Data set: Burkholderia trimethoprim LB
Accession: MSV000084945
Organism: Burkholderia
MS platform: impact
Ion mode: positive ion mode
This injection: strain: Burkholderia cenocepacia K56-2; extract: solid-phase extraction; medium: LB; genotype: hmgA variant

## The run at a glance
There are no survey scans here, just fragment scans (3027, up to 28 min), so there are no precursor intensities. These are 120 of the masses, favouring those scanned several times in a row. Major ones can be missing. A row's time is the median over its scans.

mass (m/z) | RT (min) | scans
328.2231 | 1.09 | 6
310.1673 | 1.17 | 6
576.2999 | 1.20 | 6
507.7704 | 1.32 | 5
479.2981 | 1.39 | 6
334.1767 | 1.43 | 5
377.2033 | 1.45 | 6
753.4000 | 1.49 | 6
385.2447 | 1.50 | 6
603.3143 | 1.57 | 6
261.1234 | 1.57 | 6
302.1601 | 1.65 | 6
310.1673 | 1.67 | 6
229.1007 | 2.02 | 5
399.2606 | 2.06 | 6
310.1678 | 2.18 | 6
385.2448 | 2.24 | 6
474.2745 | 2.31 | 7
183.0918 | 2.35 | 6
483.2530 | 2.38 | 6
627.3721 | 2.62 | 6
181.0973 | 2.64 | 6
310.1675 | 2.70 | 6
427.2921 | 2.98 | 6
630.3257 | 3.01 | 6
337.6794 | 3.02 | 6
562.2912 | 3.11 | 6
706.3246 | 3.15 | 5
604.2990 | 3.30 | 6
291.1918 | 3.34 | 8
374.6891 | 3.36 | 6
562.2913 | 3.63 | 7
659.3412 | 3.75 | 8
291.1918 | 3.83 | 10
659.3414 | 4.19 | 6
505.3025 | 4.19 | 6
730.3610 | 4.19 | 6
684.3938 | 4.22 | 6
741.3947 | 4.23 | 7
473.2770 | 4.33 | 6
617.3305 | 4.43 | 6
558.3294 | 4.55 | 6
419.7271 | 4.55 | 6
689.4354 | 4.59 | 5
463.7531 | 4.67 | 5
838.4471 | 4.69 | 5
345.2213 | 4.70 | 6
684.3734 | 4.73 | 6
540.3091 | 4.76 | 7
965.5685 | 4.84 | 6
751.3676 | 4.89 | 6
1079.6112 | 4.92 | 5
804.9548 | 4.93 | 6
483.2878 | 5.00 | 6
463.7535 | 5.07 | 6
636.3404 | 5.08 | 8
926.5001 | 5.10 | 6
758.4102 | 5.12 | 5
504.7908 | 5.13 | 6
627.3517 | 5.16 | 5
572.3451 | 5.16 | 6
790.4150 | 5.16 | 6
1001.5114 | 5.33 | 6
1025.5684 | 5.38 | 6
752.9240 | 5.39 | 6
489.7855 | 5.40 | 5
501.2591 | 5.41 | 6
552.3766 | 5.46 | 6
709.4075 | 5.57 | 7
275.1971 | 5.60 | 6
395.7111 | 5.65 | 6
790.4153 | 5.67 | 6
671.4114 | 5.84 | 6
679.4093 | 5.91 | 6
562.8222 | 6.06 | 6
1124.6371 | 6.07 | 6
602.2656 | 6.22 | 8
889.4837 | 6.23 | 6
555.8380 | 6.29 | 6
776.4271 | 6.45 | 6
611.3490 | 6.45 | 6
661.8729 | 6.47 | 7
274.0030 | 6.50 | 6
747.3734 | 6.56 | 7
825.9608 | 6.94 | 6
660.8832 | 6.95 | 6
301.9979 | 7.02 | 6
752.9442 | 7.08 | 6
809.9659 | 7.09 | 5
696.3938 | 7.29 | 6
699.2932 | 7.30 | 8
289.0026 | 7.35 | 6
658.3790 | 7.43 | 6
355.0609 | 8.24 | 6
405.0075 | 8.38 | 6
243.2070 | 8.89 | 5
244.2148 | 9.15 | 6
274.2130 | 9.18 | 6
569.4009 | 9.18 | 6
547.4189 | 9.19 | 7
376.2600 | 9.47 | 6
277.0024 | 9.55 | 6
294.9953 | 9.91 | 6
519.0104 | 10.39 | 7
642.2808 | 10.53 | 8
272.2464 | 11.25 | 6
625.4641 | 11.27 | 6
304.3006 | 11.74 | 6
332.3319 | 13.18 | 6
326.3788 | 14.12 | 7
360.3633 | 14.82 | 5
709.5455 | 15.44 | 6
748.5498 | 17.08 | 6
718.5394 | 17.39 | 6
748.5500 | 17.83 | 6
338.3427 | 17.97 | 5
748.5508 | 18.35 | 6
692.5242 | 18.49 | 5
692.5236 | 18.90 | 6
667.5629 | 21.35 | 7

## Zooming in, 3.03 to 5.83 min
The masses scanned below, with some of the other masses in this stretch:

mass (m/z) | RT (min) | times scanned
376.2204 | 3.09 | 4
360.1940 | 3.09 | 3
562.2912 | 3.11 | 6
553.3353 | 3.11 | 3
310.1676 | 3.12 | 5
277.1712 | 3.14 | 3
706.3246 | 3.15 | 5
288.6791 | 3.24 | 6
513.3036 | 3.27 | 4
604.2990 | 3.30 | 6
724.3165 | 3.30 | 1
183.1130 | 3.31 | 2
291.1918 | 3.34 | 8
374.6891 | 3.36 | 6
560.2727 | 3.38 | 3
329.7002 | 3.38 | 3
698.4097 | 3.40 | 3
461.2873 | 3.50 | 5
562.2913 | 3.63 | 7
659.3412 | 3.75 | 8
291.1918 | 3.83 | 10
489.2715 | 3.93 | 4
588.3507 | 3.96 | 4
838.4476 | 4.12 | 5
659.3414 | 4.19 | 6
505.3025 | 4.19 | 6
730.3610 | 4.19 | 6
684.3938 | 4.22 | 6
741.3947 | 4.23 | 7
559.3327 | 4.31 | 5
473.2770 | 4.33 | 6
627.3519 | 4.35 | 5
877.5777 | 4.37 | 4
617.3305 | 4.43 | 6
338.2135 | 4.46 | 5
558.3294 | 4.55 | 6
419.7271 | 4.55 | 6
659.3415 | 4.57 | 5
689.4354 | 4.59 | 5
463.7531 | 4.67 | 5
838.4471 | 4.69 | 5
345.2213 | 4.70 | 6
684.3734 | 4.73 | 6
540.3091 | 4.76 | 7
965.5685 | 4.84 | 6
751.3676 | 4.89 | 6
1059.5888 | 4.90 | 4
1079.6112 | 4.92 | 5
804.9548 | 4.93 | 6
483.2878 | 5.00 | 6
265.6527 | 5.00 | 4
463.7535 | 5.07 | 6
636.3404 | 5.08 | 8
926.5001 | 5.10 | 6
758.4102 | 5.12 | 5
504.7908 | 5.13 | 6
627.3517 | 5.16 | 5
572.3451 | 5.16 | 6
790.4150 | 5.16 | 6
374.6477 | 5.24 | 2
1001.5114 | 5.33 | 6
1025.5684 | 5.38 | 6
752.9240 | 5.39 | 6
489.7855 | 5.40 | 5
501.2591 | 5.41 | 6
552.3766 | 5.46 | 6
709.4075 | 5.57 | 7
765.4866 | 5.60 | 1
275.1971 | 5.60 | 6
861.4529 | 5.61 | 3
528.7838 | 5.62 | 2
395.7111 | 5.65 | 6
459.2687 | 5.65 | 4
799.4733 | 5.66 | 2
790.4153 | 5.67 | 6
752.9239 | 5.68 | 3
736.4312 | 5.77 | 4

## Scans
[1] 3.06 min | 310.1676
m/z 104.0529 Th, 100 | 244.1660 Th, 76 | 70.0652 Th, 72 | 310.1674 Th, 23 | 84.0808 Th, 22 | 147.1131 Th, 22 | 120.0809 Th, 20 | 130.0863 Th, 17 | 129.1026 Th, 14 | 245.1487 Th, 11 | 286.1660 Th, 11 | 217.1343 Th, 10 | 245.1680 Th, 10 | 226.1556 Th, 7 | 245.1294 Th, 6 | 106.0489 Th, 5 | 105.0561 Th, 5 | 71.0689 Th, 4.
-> By mass alone: 130.0863 C6H12NO2+, 129.1026 C6H13N2O+, 120.0809 C8H10N+, 84.0808 C5H10N+, 70.0652 C4H8N+. No formula scored well. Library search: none.

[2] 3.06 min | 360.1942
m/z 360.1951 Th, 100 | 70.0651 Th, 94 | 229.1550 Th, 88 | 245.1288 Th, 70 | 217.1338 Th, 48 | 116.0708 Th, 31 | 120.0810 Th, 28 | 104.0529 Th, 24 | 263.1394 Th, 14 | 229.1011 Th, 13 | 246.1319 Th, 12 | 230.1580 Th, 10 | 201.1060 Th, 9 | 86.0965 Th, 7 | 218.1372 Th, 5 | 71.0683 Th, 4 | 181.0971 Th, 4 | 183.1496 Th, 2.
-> Likely formula C16H29N3O4S ([M+H]+, ion C16H30N3O4S+).
Peaks: 70.0651 C4H8N+; 86.0965 C5H12N+; 104.0529 C4H10NS+; 116.0708 C5H10NO2+; 120.0810 C8H10N+; 181.0971 C9H13N2O2+; 201.1060 C9H17N2OS+; 217.1338 C13H17N2O+; 229.1011 C10H17N2O2S+; 229.1550 C11H21N2O3+; 245.1288 C14H17N2O2+; 263.1394 C14H19N2O3+; 360.1951 precursor
Structure candidates for C16H29N3O4S [M+H]+, most likely first: Met-Pro-Ile, CCC(C)C(NC(=O)C1CCCN1C(=O)C(N)CCSC)C(=O)O 19%; Met-Pro-Leu, CSCCC(N)C(=O)N1CCCC1C(=O)NC(CC(C)C)C(=O)O 8%; Met-Ile-Pro, CCC(C)C(NC(=O)C(N)CCSC)C(=O)N1CCCC1C(=O)O 7%; Met-Leu-Pro, CSCCC(N)C(=O)NC(CC(C)C)C(=O)N1CCCC1C(=O)O 3%; none of these 63%

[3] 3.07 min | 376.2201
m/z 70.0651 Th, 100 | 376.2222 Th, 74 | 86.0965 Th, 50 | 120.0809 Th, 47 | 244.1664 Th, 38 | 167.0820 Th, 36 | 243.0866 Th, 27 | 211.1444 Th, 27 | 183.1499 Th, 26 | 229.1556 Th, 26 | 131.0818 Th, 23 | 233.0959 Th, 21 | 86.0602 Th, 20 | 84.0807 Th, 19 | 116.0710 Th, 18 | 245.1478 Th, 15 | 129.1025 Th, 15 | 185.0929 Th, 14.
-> By mass alone: 167.0820 C8H11N2O2+, 131.0818 C5H11N2O2+, 129.1025 C6H13N2O+, 120.0809 C8H10N+, 116.0710 C5H10NO2+, 86.0965 C5H12N+, 86.0602 C4H8NO+, 84.0807 C5H10N+, 70.0651 C4H8N+. No formula scored well. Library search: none.

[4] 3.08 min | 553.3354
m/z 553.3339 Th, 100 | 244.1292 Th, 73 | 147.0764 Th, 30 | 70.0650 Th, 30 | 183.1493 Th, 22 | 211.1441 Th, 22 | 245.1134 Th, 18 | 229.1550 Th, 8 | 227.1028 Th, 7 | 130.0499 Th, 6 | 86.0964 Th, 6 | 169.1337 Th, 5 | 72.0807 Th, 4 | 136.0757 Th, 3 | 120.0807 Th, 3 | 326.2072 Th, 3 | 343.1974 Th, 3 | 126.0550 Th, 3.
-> Tentatively CC(C)CC(N)C(=O)N1CCCC1C(=O)NC(C(=O)N1CCCC1C(=O)NC(CCC(N)=O)C(=O)O)C(C)C or a related isomer (C26H44N6O7, [M+H]+).
Peaks: 70.0650 C4H8N+; 72.0807 C4H10N+; 86.0964 C5H12N+; 120.0807 C8H10N+; 130.0499 C5H8NO3+; 136.0757 C8H10NO+; 147.0764 C5H11N2O3+; 169.1337 C9H17N2O+; 211.1441 C11H19N2O2+; 227.1028 C10H15N2O4+; 229.1550 C11H21N2O3+; 244.1292 C10H18N3O4+; 326.2072 C16H28N3O4+; 553.3339 precursor

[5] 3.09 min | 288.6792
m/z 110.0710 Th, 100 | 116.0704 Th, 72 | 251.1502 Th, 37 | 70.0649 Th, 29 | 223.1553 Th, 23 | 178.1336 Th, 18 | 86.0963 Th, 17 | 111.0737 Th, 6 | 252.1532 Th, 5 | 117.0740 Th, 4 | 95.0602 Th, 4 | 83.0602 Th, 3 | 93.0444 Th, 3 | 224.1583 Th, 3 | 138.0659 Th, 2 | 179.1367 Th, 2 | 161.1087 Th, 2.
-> By mass alone: 86.0963 C5H12N+, 70.0649 C4H8N+. No formula scored well. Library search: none.

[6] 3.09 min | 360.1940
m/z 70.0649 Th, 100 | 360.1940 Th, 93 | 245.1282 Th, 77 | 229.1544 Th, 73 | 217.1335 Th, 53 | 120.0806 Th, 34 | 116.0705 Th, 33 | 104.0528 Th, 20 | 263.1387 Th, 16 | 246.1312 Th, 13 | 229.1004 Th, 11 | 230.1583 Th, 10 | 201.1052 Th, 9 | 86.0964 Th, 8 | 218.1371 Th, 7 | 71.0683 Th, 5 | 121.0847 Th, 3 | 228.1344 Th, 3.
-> Likely formula C16H29N3O4S ([M+H]+, ion C16H30N3O4S+).
Peaks: 70.0649 C4H8N+; 86.0964 C5H12N+; 104.0528 C4H10NS+; 116.0705 C5H10NO2+; 120.0806 C8H10N+; 201.1052 C9H17N2OS+; 217.1335 C13H17N2O+; 229.1004 C10H17N2O2S+; 229.1544 C11H21N2O3+; 245.1282 C14H17N2O2+; 263.1387 C14H19N2O3+; 360.1940 precursor
Structure candidates for C16H29N3O4S [M+H]+, most likely first: Met-Pro-Ile, CCC(C)C(NC(=O)C1CCCN1C(=O)C(N)CCSC)C(=O)O 19%; Met-Pro-Leu, CSCCC(N)C(=O)N1CCCC1C(=O)NC(CC(C)C)C(=O)O 8%; Met-Ile-Pro, CCC(C)C(NC(=O)C(N)CCSC)C(=O)N1CCCC1C(=O)O 7%; Met-Leu-Pro, CSCCC(N)C(=O)NC(CC(C)C)C(=O)N1CCCC1C(=O)O 3%; none of these 63%

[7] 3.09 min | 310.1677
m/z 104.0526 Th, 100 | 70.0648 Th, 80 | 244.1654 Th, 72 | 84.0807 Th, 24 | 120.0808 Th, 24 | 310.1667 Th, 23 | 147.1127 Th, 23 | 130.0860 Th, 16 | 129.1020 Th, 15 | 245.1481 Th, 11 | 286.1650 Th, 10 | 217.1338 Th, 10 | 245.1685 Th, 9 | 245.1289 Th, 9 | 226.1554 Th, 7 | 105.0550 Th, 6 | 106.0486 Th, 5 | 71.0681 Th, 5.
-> By mass alone: 130.0860 C6H12NO2+, 129.1020 C6H13N2O+, 120.0808 C8H10N+, 84.0807 C5H10N+, 70.0648 C4H8N+. No formula scored well. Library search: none.

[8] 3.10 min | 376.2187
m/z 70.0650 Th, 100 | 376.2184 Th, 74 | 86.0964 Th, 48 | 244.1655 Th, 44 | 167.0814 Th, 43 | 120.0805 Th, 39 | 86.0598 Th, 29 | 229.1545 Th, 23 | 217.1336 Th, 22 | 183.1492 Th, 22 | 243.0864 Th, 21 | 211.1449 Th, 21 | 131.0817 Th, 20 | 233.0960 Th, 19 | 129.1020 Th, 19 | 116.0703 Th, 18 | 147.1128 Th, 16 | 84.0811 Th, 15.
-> By mass alone: 167.0814 C8H11N2O2+, 147.1128 C6H15N2O2+, 131.0817 C5H11N2O2+, 129.1020 C6H13N2O+, 120.0805 C8H10N+, 116.0703 C5H10NO2+, 86.0964 C5H12N+, 86.0598 C4H8NO+, 84.0811 C5H10N+, 70.0650 C4H8N+. No formula scored well. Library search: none.

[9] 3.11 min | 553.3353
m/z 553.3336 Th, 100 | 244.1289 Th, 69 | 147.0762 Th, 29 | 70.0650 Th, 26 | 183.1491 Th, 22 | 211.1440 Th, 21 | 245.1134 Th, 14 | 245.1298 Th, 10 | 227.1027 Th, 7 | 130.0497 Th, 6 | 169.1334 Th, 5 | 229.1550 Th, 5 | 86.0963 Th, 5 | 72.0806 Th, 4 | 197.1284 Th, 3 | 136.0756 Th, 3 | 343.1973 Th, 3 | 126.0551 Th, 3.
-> Tentatively CC(C)CC(N)C(=O)N1CCCC1C(=O)NC(C(=O)N1CCCC1C(=O)NC(CCC(N)=O)C(=O)O)C(C)C or a related isomer (C26H44N6O7, [M+H]+).
Peaks: 70.0650 C4H8N+; 72.0806 C4H10N+; 86.0963 C5H12N+; 130.0497 C5H8NO3+; 147.0762 C5H11N2O3+; 169.1334 C9H17N2O+; 211.1440 C11H19N2O2+; 227.1027 C10H15N2O4+; 229.1550 C11H21N2O3+; 244.1289 C10H18N3O4+; 553.3336 precursor

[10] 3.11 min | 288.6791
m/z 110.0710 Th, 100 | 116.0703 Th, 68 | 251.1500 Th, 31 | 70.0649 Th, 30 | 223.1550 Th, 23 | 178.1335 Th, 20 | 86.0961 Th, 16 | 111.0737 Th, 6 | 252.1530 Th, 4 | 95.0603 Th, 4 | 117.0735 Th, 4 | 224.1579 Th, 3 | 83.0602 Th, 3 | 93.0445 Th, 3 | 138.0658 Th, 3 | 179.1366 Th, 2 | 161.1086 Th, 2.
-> By mass alone: 86.0961 C5H12N+, 70.0649 C4H8N+. No formula scored well. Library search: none.

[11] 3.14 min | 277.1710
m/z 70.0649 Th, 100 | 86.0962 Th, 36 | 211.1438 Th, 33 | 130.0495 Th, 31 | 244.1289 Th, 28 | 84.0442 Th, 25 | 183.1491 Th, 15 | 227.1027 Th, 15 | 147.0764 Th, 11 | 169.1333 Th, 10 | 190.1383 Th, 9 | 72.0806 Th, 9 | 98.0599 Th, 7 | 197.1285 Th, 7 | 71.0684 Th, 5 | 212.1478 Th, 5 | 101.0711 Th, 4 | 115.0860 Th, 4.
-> By mass alone: 98.0599 C5H8NO+, 86.0962 C5H12N+, 84.0442 C4H6NO+, 72.0806 C4H10N+, 70.0649 C4H8N+. No formula scored well. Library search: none.

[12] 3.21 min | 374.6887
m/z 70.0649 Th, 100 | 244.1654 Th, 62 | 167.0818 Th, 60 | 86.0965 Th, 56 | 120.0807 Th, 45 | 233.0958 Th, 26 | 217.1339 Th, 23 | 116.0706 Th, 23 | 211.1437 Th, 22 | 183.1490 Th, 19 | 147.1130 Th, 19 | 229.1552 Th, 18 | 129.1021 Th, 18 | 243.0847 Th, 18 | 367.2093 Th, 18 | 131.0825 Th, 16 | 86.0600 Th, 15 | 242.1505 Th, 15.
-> By mass alone: 167.0818 C8H11N2O2+, 147.1130 C6H15N2O2+, 129.1021 C6H13N2O+, 120.0807 C8H10N+, 116.0706 C5H10NO2+, 86.0965 C5H12N+, 86.0600 C4H8NO+, 70.0649 C4H8N+. No formula scored well. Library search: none.

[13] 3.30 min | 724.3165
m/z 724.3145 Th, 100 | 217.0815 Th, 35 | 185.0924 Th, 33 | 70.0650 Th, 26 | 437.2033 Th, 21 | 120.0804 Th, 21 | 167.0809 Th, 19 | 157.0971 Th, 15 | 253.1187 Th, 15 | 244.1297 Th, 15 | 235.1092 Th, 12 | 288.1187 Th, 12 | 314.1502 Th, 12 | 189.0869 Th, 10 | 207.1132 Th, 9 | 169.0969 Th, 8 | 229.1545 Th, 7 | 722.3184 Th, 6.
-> Likely formula C31H45N7O13 ([M+H]+, ion C31H46N7O13+). Likely class: Polypeptides.
Peaks: 70.0650 C4H8N+; 120.0804 C8H10N+; 157.0971 C7H13N2O2+; 167.0809 C8H11N2O2+; 169.0969 C8H13N2O2+; 185.0924 C8H13N2O3+; 189.0869 C7H13N2O4+; 207.1132 C11H15N2O2+; 217.0815 C8H13N2O5+; 229.1545 C11H21N2O3+; 288.1187 C11H18N3O6+; 314.1502 C17H20N3O3+; 437.2033 C20H29N4O7+; 724.3145 precursor
Structure candidates for C31H45N7O13 [M+H]+, most likely first: CC(NC(=O)C(CC(=O)O)NC(=O)C(N)C(C)O)C(=O)N1CCCC1C(=O)NC(CO)C(=O)NC(Cc1ccccc1)C(=O)NC(CO)C(=O)O (in silico) 20%; none of these 80%

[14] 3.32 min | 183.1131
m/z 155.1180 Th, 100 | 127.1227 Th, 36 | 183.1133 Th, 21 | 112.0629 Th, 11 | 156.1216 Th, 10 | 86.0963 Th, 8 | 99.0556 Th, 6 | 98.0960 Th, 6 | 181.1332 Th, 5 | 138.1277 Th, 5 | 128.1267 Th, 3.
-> Likely formula C9H14N2O2 ([M+H]+, ion C9H15N2O2+).
Peaks: 86.0963 C5H12N+ (loss of C4H3NO2); 98.0960 C6H12N+ (loss of C3H3NO2); 99.0556 C4H7N2O+ (loss of C5H8O); 127.1227 C7H15N2+ (loss of C2O2); 155.1180 C8H15N2O+ (loss of CO); 183.1133 precursor

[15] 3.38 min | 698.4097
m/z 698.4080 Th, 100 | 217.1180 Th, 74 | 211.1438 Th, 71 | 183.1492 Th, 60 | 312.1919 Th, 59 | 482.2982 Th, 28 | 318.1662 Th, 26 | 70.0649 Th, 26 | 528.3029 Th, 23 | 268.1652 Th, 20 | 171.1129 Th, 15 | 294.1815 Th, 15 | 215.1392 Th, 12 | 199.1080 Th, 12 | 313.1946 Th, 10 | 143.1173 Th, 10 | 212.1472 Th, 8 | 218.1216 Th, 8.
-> Likely formula C32H55N7O10 ([M+H]+, ion C32H56N7O10+).
Peaks: 70.0649 C4H8N+; 143.1173 C7H15N2O+; 171.1129 C8H15N2O2+; 199.1080 C9H15N2O3+; 211.1438 C11H19N2O2+; 215.1392 C10H19N2O3+; 217.1180 C9H17N2O4+; 268.1652 C13H22N3O3+; 294.1815 C15H24N3O3+; 528.3029 C24H42N5O8+; 698.4080 precursor

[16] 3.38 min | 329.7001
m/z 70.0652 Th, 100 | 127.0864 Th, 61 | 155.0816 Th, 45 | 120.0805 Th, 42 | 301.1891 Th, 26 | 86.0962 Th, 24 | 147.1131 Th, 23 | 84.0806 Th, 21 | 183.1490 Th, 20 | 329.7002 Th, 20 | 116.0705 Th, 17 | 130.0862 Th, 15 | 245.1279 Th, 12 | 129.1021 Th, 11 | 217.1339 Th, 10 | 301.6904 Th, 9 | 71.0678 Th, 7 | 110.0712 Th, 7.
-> By mass alone: 129.1021 C6H13N2O+, 127.0864 C6H11N2O+, 120.0805 C8H10N+, 116.0705 C5H10NO2+, 110.0712 C5H8N3+, 86.0962 C5H12N+, 84.0806 C5H10N+, 70.0652 C4H8N+. No formula scored well. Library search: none.

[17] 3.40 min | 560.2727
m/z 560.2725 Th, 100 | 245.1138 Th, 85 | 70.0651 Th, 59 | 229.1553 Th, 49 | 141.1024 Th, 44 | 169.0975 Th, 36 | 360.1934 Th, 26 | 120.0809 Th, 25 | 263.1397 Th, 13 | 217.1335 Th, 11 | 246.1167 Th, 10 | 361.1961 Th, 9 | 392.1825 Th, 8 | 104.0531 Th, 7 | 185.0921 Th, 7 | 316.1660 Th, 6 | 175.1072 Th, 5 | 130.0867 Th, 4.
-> [M+H]+ of C27H37N5O8; probably CC(N)C(=O)N1CCCC1C(=O)NC(Cc1ccccc1)C(=O)N1CCCC1C(=O)NC(CCC(=O)O)C(=O)O or a near isomer.
Peaks: 70.0651 C4H8N+; 120.0809 C8H10N+; 130.0867 C6H12NO2+; 141.1024 C7H13N2O+; 169.0975 C8H13N2O2+; 175.1072 C7H15N2O3+; 185.0921 C8H13N2O3+; 217.1335 C13H17N2O+; 229.1553 C11H21N2O3+; 245.1138 C10H17N2O5+; 263.1397 C14H19N2O3+; 316.1660 C17H22N3O3+; 560.2725 precursor

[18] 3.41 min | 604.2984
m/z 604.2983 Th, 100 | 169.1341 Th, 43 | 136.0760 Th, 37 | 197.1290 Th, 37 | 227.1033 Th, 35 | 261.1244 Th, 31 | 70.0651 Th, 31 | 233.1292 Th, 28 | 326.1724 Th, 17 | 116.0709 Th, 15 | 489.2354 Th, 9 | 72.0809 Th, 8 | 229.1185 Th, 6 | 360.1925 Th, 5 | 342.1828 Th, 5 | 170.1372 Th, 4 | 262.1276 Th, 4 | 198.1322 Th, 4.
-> Tentatively beta-casochemotide-1, CC(C)C(NC(=O)C1CCCN1C(=O)C(N)Cc1ccc(O)cc1)C(=O)NC(CCC(=O)O)C(=O)N1CCCC1C(=O)O or a related isomer (C29H41N5O9, [M+H]+).
Peaks: 70.0651 C4H8N+; 72.0809 C4H10N+; 116.0709 C5H10NO2+; 136.0760 C8H10NO+; 169.1341 C9H17N2O+; 197.1290 C10H17N2O2+; 227.1033 C10H15N2O4+; 229.1185 C10H17N2O4+; 233.1292 C13H17N2O2+; 342.1828 C21H26O4+•; 604.2983 precursor
Structure candidates for C29H41N5O9 [M+H]+, most likely first: beta-casochemotide-1, CC(C)C(NC(=O)C1CCCN1C(=O)C(N)Cc1ccc(O)cc1)C(=O)NC(CCC(=O)O)C(=O)N1CCCC1C(=O)O 45%; none of these 55%

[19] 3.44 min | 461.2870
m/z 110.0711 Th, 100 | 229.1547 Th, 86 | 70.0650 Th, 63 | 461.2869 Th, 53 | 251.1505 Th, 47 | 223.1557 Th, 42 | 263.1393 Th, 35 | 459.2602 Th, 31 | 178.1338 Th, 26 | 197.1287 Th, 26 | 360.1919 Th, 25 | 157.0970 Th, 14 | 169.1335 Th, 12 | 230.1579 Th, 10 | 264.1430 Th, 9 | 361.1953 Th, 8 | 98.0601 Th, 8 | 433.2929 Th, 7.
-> By mass alone: 169.1335 C9H17N2O+, 157.0970 C7H13N2O2+, 110.0711 C5H8N3+, 98.0601 C5H8NO+, 70.0650 C4H8N+. No formula scored well. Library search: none.

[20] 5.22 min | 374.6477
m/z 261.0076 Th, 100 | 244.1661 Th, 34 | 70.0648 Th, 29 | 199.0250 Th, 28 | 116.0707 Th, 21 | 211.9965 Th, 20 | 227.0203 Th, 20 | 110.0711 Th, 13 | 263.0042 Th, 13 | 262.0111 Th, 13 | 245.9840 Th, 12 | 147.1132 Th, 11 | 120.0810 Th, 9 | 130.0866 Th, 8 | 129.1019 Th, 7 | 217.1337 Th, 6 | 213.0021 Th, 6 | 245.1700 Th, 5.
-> By mass alone: 147.1132 C6H15N2O2+, 130.0866 C6H12NO2+, 129.1019 C6H13N2O+, 120.0810 C8H10N+, 116.0707 C5H10NO2+, 110.0711 C5H8N3+, 70.0648 C4H8N+. No formula scored well. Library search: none.

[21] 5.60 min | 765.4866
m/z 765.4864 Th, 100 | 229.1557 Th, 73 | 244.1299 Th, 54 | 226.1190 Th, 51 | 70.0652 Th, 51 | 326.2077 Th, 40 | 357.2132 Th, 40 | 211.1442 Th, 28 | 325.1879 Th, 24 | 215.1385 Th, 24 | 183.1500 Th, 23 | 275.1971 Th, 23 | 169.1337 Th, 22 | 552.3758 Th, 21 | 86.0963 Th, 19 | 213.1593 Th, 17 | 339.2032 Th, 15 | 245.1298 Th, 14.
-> Tentative composition C37H65N8O9+. A better scan would help confirm this.
Peaks: 70.0652 C4H8N+; 86.0963 C5H12N+; 169.1337 C9H17N2O+; 211.1442 C11H19N2O2+; 213.1593 C11H21N2O2+; 215.1385 C10H19N2O3+; 226.1190 C10H16N3O3+; 552.3758 C28H50N5O6+; 765.4864 precursor

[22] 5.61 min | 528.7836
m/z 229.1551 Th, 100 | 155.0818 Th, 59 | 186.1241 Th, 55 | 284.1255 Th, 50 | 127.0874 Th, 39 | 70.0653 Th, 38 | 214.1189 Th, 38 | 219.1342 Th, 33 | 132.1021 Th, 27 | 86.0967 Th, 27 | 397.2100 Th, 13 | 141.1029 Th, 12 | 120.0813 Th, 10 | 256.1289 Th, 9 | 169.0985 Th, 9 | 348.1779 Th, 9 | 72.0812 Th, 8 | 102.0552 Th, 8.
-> By mass alone: 155.0818 C7H11N2O2+, 132.1021 C6H14NO2+, 102.0552 C4H8NO2+, 86.0967 C5H12N+, 72.0812 C4H10N+, 70.0653 C4H8N+. No formula scored well. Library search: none.

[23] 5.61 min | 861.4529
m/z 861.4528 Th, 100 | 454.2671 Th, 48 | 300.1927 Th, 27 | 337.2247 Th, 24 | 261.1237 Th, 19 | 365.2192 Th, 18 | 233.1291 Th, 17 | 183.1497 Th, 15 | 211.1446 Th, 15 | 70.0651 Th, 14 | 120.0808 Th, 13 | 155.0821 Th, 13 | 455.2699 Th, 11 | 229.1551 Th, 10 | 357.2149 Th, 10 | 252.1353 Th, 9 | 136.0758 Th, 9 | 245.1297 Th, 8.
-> Tentative composition C44H61N8O10+.
Peaks: 70.0651 C4H8N+; 120.0808 C8H10N+; 136.0758 C8H10NO+; 155.0821 C7H11N2O2+; 211.1446 C11H19N2O2+; 229.1551 C11H21N2O3+; 233.1291 C13H17N2O2+; 252.1353 C14H20O4+•; 261.1237 C14H17N2O3+; 300.1927 C15H22N7+; 357.2149 C17H25N8O+; 861.4528 precursor

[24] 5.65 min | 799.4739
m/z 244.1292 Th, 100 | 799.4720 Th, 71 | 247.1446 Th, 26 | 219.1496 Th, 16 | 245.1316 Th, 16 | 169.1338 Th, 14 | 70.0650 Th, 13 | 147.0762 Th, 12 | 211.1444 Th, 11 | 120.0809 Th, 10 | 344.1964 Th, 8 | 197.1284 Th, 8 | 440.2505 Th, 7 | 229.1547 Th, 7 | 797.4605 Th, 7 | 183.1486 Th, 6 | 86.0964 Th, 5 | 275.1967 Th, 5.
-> Likely formula C40H62N8O9 ([M+H]+, ion C40H63N8O9+).
Peaks: 70.0650 C4H8N+; 86.0964 C5H12N+; 120.0809 C8H10N+; 147.0762 C5H11N2O3+; 169.1338 C9H17N2O+; 197.1284 C10H17N2O2+; 211.1444 C11H19N2O2+; 219.1496 C13H19N2O+; 229.1547 C11H21N2O3+; 244.1292 C10H18N3O4+; 247.1446 C14H19N2O2+; 275.1967 C13H27N2O4+; 344.1964 C19H26N3O3+; 440.2505 C20H34N5O6+; 799.4720 precursor

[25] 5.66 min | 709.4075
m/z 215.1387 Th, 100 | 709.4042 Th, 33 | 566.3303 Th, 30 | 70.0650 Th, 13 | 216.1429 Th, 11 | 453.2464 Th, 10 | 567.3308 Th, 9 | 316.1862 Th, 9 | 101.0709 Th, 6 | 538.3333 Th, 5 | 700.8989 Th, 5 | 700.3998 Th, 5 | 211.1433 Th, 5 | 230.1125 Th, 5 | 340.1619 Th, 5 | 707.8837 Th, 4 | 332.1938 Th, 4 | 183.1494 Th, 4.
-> By mass alone: 101.0709 C4H9N2O+, 70.0650 C4H8N+. No formula scored well. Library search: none.

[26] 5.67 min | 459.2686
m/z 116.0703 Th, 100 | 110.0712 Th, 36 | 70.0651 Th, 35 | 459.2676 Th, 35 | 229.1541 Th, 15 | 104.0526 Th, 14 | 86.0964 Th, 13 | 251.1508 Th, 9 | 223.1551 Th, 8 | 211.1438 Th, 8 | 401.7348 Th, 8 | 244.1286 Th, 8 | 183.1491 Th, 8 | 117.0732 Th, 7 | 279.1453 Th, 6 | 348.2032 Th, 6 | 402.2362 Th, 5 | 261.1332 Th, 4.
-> By mass alone: 116.0703 C5H10NO2+, 110.0712 C5H8N3+, 86.0964 C5H12N+, 70.0651 C4H8N+. No formula scored well. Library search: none.

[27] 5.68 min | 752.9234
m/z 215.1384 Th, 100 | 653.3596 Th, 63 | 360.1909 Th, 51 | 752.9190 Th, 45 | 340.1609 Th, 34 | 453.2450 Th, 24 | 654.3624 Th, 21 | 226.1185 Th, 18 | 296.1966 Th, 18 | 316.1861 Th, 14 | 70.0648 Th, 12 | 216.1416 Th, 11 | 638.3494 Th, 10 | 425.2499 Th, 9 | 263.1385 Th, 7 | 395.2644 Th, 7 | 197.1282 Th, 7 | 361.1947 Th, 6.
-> By mass alone: 70.0648 C4H8N+. No formula scored well. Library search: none.

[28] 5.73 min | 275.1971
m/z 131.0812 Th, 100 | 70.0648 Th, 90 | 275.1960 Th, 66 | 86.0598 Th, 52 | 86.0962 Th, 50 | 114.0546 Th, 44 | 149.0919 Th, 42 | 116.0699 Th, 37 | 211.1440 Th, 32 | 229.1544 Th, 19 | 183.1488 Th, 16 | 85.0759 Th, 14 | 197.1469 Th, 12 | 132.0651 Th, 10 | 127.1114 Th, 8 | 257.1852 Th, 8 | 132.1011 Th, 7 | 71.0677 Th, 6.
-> Likely formula C13H26N2O4 ([M+H]+, ion C13H27N2O4+).
Peaks: 70.0648 C4H8N+; 85.0759 C4H9N2+; 86.0598 C4H8NO+; 86.0962 C5H12N+; 114.0546 C5H8NO2+; 116.0699 C5H10NO2+; 127.1114 C8H15O+; 131.0812 C5H11N2O2+; 132.0651 C5H10NO3+; 132.1011 C6H14NO2+; 149.0919 C5H13N2O3+; 211.1440 C11H19N2O2+; 229.1544 C11H21N2O3+ (loss of C2H6O); 257.1852 C13H25N2O3+ (loss of H2O); 275.1960 precursor

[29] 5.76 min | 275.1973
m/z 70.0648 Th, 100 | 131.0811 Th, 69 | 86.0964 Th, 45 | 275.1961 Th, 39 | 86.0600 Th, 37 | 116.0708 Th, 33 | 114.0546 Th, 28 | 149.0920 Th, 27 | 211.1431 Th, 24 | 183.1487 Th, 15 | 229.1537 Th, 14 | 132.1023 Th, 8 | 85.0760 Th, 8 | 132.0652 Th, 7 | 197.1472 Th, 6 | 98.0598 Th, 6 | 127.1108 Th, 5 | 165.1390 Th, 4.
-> Likely formula C13H26N2O4 ([M+H]+, ion C13H27N2O4+).
Peaks: 70.0648 C4H8N+; 85.0760 C4H9N2+; 86.0600 C4H8NO+; 86.0964 C5H12N+; 98.0598 C5H8NO+; 114.0546 C5H8NO2+; 116.0708 C5H10NO2+; 127.1108 C8H15O+; 131.0811 C5H11N2O2+; 132.0652 C5H10NO3+; 132.1023 C6H14NO2+; 149.0920 C5H13N2O3+; 165.1390 C10H17N2+; 211.1431 C11H19N2O2+; 229.1537 C11H21N2O3+ (loss of C2H6O); 275.1961 precursor

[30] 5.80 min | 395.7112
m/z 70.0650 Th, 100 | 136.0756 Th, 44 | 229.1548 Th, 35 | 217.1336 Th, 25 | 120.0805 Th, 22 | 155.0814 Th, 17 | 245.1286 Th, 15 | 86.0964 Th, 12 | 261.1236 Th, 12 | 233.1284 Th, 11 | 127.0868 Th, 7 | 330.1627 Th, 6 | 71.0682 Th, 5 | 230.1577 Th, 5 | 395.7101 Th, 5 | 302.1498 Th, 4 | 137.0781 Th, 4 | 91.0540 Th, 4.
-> By mass alone: 155.0814 C7H11N2O2+, 136.0756 C8H10NO+, 127.0868 C6H11N2O+, 120.0805 C8H10N+, 86.0964 C5H12N+, 70.0650 C4H8N+. No formula scored well. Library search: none.

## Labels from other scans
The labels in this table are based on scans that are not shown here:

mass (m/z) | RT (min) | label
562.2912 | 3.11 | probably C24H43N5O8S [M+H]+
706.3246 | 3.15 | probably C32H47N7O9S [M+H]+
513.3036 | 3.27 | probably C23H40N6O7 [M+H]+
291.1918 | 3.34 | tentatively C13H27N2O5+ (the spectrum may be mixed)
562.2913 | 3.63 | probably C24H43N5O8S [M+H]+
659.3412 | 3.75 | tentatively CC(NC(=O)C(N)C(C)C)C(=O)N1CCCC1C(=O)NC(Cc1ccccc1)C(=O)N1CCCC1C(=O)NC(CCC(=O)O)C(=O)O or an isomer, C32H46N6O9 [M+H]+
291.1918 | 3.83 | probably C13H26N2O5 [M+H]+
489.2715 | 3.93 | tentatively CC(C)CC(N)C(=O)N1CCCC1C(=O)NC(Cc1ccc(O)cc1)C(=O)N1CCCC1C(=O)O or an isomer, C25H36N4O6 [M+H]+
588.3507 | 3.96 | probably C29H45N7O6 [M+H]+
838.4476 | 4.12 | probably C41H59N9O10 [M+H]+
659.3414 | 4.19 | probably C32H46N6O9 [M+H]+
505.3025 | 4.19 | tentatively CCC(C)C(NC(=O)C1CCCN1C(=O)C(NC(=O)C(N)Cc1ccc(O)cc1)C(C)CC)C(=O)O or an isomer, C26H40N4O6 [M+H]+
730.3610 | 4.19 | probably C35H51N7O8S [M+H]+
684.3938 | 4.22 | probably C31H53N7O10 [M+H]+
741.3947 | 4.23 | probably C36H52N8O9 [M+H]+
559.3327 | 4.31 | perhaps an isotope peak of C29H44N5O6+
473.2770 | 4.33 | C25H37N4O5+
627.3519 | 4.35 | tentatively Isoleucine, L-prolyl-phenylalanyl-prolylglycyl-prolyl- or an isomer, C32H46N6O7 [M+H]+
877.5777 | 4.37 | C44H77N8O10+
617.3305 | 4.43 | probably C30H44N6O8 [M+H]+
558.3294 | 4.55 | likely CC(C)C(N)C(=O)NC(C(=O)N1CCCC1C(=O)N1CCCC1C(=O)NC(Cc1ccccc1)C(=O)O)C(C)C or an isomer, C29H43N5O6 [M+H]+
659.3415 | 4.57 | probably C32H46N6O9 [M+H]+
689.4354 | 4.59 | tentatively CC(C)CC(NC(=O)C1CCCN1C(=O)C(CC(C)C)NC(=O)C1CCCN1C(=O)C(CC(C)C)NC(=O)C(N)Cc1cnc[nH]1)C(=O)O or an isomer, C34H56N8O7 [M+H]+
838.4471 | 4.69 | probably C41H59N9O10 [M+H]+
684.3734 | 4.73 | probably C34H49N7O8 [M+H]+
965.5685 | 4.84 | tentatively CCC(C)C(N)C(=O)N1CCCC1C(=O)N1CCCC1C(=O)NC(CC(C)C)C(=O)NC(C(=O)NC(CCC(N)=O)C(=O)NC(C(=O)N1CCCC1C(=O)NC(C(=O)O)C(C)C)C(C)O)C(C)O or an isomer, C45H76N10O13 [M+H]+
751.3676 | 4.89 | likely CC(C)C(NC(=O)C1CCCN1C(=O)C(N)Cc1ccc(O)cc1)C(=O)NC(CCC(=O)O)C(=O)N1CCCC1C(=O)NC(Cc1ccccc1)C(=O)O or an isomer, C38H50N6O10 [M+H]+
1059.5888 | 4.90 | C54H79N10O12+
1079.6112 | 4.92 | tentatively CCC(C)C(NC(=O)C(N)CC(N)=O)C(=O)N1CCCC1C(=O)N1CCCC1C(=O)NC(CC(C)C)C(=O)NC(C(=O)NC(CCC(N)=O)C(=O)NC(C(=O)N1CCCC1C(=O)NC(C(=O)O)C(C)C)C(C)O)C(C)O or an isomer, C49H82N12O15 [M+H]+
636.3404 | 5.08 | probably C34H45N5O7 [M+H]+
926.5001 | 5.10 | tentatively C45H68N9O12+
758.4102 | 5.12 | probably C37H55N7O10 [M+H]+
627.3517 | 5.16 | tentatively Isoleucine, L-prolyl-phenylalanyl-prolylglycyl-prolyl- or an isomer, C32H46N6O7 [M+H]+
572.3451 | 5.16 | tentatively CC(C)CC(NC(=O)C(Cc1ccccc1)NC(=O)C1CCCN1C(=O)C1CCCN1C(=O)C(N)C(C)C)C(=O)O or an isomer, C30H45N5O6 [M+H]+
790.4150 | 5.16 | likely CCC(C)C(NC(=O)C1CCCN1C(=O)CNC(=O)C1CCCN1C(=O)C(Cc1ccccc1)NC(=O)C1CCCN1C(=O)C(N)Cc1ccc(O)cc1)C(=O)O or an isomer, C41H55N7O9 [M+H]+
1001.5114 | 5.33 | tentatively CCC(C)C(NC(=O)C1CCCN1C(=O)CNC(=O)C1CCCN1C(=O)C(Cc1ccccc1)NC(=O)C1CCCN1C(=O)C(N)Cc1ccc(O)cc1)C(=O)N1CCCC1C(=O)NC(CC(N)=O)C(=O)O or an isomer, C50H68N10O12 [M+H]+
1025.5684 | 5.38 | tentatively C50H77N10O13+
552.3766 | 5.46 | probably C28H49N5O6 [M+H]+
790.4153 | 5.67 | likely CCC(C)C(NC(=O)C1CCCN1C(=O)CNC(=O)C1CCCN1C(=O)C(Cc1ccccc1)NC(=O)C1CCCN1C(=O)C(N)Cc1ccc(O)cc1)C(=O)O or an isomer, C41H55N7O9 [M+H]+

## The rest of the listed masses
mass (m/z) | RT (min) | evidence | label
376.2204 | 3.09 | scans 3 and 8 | unknown
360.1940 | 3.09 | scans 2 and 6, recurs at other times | probably C16H29N3O4S [M+H]+ (perhaps background, or a peak's tail)
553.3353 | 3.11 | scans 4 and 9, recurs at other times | tentatively CC(C)CC(N)C(=O)N1CCCC1C(=O)NC(C(=O)N1CCCC1C(=O)NC(CCC(N)=O)C(=O)O)C(C)C or an isomer, C26H44N6O7 [M+H]+ (perhaps background, or a peak's tail)
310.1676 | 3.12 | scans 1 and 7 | unknown
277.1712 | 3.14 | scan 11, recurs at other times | unknown (perhaps background, or a peak's tail)
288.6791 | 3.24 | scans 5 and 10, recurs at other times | unknown (perhaps background, or a peak's tail)
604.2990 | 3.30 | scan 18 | tentatively beta-casochemotide-1 or an isomer, C29H41N5O9 [M+H]+
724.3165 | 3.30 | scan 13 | probably C31H45N7O13 [M+H]+
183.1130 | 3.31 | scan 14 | probably C9H14N2O2 [M+H]+
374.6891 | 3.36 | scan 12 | unknown
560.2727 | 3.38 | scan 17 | likely CC(N)C(=O)N1CCCC1C(=O)NC(Cc1ccccc1)C(=O)N1CCCC1C(=O)NC(CCC(=O)O)C(=O)O or an isomer, C27H37N5O8 [M+H]+
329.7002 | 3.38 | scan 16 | unknown
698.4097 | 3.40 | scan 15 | probably C32H55N7O10 [M+H]+
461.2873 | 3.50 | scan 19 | unknown
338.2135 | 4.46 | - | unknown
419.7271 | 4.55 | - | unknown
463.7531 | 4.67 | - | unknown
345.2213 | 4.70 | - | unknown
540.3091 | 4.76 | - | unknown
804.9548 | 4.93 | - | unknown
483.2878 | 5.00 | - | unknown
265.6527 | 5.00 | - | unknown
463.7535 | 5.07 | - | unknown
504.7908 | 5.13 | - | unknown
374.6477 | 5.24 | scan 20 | unknown
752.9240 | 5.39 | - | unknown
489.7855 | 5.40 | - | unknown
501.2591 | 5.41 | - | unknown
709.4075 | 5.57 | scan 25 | unknown
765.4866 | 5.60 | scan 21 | tentatively C37H65N8O9+
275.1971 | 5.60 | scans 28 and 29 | probably C13H26N2O4 [M+H]+
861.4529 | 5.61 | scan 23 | tentatively C44H61N8O10+
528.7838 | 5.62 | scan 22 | unknown
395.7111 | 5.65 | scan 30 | unknown
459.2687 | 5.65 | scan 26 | unknown
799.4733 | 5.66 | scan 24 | probably C40H62N8O9 [M+H]+
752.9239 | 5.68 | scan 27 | unknown
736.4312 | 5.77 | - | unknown